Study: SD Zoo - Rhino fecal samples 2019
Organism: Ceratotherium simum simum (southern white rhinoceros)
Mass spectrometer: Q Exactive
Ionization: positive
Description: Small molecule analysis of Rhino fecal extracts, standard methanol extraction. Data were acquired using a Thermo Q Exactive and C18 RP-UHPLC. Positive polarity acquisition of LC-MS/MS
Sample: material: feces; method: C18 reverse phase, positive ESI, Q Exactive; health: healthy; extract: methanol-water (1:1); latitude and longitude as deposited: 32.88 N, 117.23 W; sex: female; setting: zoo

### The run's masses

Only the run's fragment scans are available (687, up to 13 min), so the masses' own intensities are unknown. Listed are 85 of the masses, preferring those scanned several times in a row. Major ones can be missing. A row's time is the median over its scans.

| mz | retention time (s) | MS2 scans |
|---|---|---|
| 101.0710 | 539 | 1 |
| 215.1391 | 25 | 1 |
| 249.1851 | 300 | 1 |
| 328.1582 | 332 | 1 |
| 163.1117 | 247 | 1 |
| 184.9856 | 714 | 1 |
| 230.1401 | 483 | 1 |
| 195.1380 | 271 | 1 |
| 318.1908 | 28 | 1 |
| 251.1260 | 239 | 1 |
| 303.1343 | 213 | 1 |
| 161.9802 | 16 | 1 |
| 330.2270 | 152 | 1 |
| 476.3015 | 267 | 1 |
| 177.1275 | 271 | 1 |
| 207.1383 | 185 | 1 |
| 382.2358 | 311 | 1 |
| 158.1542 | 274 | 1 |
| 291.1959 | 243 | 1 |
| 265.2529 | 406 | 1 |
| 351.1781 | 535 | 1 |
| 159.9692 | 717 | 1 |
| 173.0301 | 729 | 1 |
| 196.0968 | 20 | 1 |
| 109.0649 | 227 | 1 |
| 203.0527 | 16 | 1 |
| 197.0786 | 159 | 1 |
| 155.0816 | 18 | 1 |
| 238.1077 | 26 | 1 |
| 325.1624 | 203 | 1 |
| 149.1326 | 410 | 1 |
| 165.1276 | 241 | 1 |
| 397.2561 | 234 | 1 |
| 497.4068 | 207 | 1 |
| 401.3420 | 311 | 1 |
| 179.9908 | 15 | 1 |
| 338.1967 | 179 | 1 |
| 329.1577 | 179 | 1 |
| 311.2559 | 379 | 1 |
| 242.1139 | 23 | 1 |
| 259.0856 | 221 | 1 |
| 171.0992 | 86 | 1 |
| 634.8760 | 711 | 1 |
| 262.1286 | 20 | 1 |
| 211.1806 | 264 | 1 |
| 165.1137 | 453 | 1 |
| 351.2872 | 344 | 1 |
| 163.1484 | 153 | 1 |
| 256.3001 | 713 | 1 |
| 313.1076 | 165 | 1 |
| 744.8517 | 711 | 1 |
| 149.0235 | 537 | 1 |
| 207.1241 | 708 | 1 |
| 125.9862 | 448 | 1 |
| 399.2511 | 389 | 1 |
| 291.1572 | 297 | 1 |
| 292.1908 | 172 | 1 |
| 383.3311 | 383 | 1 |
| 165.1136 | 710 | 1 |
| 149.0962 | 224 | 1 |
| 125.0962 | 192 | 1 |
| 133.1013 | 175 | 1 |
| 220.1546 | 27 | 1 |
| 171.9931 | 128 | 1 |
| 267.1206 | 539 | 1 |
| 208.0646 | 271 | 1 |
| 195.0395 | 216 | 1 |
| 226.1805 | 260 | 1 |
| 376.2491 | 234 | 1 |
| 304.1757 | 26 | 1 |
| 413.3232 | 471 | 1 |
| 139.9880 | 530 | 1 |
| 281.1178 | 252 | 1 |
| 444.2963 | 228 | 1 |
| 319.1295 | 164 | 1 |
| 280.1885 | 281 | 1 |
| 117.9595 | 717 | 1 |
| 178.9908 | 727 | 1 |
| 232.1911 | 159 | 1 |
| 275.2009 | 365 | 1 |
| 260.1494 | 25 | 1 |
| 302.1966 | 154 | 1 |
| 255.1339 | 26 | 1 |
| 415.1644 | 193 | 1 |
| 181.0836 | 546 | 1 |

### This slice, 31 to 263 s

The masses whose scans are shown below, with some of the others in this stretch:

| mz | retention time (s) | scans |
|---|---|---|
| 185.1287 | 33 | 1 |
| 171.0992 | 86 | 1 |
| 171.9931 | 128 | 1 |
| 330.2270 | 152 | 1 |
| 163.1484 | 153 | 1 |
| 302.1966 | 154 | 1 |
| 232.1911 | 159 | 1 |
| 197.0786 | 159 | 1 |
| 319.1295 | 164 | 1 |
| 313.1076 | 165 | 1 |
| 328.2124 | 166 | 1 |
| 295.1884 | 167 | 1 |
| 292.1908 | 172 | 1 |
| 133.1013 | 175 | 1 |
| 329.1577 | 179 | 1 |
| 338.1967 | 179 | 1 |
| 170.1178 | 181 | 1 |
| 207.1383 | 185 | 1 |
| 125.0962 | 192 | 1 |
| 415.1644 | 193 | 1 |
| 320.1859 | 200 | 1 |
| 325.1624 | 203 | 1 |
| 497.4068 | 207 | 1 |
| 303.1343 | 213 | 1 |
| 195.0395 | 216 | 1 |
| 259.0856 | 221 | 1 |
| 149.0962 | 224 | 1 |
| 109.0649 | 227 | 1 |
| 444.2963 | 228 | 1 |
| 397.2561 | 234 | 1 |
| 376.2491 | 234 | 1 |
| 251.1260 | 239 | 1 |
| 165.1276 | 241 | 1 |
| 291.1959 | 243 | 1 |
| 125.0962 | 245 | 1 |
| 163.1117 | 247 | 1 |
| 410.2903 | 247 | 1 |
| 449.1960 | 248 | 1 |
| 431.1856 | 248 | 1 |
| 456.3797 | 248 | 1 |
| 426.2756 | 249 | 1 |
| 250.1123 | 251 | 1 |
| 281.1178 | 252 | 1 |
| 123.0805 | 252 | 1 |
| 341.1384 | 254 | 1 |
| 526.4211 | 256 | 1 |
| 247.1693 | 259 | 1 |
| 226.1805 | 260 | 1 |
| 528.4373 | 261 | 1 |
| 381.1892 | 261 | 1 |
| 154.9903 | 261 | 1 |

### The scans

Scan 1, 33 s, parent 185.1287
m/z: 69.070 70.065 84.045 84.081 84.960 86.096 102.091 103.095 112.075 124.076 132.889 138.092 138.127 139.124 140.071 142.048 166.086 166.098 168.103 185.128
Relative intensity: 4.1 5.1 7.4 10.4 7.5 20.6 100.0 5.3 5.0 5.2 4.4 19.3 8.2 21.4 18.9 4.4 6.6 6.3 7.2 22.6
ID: Fragments: 139.124 C8H15N2+, 102.091 C5H12NO+, 86.096 C5H12N+. Composition C9H17N2O2+; not identified further. Likely class: Carboxylic acids and derivatives.

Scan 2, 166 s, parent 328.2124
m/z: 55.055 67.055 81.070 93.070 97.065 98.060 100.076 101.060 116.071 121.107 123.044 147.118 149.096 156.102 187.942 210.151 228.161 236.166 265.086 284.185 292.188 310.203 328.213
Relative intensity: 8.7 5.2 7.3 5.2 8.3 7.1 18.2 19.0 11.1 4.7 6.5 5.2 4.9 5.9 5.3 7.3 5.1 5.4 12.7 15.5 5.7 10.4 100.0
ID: Tentative composition C17H30NO5+.

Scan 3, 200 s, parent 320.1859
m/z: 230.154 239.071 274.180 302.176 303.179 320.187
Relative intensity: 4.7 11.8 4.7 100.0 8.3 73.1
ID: Composition C18H26NO4+; not identified further.
Possible structures for C18H25NO4 [M+H]+ (probability):
- CC1=CC2(CCCCN3C(C4CC(C)C(=O)O4)CCC32)OC1=O, p=0.13
- other, p=0.87

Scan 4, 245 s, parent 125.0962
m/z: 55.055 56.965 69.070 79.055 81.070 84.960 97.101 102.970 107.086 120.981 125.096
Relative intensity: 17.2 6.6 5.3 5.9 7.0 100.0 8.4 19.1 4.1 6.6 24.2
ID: Peaks explained: 97.101 C7H13+, 81.070 C6H9+, 79.055 C6H7+, 55.055 C4H7+. Ion C8H13O+, likely [M+H]+ of C8H12O; structure open. Much of the strong signal is not assigned to this ion.

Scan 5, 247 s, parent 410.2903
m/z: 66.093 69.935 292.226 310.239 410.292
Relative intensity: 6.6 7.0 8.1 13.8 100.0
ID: Tentative composition C23H40NO5+.

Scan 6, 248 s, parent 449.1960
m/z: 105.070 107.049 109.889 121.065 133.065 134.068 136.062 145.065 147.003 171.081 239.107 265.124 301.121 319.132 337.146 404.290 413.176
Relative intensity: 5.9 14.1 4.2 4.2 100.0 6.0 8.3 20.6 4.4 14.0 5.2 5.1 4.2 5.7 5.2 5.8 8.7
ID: Ion C27H29O6+, likely [M+H]+ of C27H28O6; structure open.

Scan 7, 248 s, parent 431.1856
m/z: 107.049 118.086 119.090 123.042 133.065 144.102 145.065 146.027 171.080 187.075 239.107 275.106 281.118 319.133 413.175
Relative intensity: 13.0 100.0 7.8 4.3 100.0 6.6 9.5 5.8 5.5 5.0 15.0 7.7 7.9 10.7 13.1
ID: Composition C27H27O5+; not identified further. This scan alone may not settle the call.

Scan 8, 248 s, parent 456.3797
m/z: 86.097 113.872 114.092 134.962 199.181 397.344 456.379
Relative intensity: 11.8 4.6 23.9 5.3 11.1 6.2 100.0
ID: Ion C25H50N3O4+, likely [M+H]+ of C25H49N3O4; structure open. This scan alone may not settle the call.
Possible structures for C25H49N3O4 [M+H]+ (probability):
- CC(=O)NCCCCNCCCCCNC(=O)CCCCCCCCCCCCC(=O)O (in silico), p=0.15
- other, p=0.85

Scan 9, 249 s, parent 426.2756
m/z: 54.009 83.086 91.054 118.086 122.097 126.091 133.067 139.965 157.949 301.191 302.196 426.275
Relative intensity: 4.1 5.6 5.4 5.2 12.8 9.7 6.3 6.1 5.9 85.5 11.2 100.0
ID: Tentative composition C25H36N3O3+.

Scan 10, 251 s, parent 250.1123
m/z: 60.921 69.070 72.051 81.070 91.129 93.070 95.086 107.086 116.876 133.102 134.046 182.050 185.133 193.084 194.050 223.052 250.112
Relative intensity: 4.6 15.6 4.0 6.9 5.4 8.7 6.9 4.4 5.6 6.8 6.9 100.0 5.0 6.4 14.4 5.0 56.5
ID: Tentatively N-(3-methylbut-2-enyl)-2-methylsulfanyl-7H-purin-6-amine, CSc1nc(NCC=C(C)C)c2[nH]cnc2n1 (C11H15N5S, [M+H]+).
Possible structures for C11H15N5S [M+H]+ (probability):
- N-(3-methylbut-2-enyl)-2-methylsulfanyl-7H-purin-6-amine, CSc1nc(NCC=C(C)C)c2[nH]cnc2n1, p=0.58
- other, p=0.42

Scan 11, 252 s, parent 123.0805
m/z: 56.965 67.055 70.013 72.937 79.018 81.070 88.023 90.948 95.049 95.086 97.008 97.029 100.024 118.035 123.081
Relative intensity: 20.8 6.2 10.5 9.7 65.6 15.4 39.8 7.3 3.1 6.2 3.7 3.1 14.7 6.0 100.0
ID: Ion C8H11O+, likely [M+H]+ of C8H10O; structure open.

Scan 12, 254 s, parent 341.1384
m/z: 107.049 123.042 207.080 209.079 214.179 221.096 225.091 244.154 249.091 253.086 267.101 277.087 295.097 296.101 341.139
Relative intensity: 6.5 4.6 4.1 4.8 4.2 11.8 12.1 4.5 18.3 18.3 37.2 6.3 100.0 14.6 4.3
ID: Ion C20H21O5+, likely [M+H]+ of C20H20O5; structure open.
Possible structures for C20H20O5 [M+H]+ (probability):
- CCOC1(C)c2ccc3c(c2CCC1O)C(=O)C(=O)c1c(C)coc1-3, p=0.10
- CCOC(=O)C1C(C)COC12OC(=O)c1c2ccc2c(C)cccc12, p=0.05
- 3-[6-(3-ethoxy-3-oxopropyl)dibenzofuran-4-yl]propanoic acid, CCOC(=O)CCc1cccc2c1oc1c(CCC(=O)O)cccc12, p=0.04
- other, p=0.81

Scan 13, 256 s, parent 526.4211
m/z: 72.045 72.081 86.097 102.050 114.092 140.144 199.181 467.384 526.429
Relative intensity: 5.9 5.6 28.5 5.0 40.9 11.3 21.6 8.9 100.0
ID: Ranked ion formulas (unconfirmed): C29H56N3O5+, score 0.19. By mass alone: 140.144 C9H18N+, 114.092 C6H12NO+, 86.097 C5H12N+, 72.081 C4H10N+, 72.045 C3H6NO+. Commonly read as 86.097 (leucine or isoleucine immonium), though other structures fit.

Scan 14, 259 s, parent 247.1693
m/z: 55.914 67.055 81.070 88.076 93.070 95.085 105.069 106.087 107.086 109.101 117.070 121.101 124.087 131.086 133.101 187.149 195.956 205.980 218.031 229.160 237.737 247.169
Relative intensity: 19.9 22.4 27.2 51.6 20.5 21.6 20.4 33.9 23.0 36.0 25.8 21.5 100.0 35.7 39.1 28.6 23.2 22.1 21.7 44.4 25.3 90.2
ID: Composition C16H23O2+; not identified further.

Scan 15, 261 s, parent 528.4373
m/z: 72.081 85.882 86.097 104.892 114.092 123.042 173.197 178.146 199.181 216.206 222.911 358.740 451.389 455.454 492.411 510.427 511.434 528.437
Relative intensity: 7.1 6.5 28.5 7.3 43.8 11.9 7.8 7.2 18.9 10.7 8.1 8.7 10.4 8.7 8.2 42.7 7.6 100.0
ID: Ion C29H58N3O5+, likely [M+H]+ of C29H57N3O5; structure open.

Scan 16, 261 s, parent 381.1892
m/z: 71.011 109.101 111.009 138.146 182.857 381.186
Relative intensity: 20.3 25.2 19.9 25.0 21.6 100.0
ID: Tentative composition C18H30NaO7+. This scan alone may not settle the call.

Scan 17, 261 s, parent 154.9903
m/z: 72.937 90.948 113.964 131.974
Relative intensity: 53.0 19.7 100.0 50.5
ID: Reads as inorganic or metal-containing ion.

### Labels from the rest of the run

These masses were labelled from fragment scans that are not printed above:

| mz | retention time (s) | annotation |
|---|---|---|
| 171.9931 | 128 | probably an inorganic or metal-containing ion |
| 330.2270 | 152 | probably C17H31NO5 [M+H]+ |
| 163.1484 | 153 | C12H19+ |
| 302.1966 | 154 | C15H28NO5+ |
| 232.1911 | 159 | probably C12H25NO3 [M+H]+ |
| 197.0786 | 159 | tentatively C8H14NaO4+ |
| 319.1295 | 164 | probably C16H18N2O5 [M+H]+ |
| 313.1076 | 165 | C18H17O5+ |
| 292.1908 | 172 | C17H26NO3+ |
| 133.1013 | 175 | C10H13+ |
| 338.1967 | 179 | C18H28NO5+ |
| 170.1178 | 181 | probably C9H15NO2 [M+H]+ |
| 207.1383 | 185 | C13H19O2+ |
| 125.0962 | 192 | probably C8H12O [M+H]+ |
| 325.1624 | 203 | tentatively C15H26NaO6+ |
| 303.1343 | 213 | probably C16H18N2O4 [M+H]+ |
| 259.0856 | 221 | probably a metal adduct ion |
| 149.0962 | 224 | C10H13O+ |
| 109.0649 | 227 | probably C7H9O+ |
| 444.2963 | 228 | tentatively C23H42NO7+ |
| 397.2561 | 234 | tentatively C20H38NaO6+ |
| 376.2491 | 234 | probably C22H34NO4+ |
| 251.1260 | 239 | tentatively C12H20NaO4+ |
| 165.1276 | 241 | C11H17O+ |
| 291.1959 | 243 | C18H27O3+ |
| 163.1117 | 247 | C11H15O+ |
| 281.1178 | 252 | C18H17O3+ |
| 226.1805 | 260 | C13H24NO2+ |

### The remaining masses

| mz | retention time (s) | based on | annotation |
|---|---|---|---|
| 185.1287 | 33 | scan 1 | C9H17N2O2+ |
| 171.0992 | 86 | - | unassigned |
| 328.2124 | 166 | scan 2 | tentatively C17H30NO5+ |
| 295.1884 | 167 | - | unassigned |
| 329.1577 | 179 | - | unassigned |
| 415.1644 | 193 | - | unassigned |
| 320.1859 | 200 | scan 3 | C18H26NO4+ |
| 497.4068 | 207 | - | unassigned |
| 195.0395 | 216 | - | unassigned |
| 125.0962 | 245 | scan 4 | probably C8H12O [M+H]+ (the spectrum may be mixed) |
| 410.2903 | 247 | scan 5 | tentatively C23H40NO5+ |
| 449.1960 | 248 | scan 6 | probably C27H28O6 [M+H]+ |
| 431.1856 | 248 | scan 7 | probably C27H27O5+ |
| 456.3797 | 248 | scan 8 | probably C25H49N3O4 [M+H]+ |
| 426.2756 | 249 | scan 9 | tentatively C25H36N3O3+ |
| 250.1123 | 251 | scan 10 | tentatively N-(3-methylbut-2-enyl)-2-methylsulfanyl-7H-purin-6-amine, C11H15N5S [M+H]+ |
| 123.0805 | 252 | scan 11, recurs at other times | probably C8H10O [M+H]+ (perhaps background, or a peak's tail) |
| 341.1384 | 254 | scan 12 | probably C20H20O5 [M+H]+ |
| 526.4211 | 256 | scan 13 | unassigned |
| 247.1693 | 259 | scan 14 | C16H23O2+ |
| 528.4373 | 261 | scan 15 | probably C29H57N3O5 [M+H]+ |
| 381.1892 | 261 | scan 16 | tentatively C18H30NaO7+ |
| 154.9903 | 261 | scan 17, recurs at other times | probably an inorganic or metal-containing ion (perhaps background, or a peak's tail) |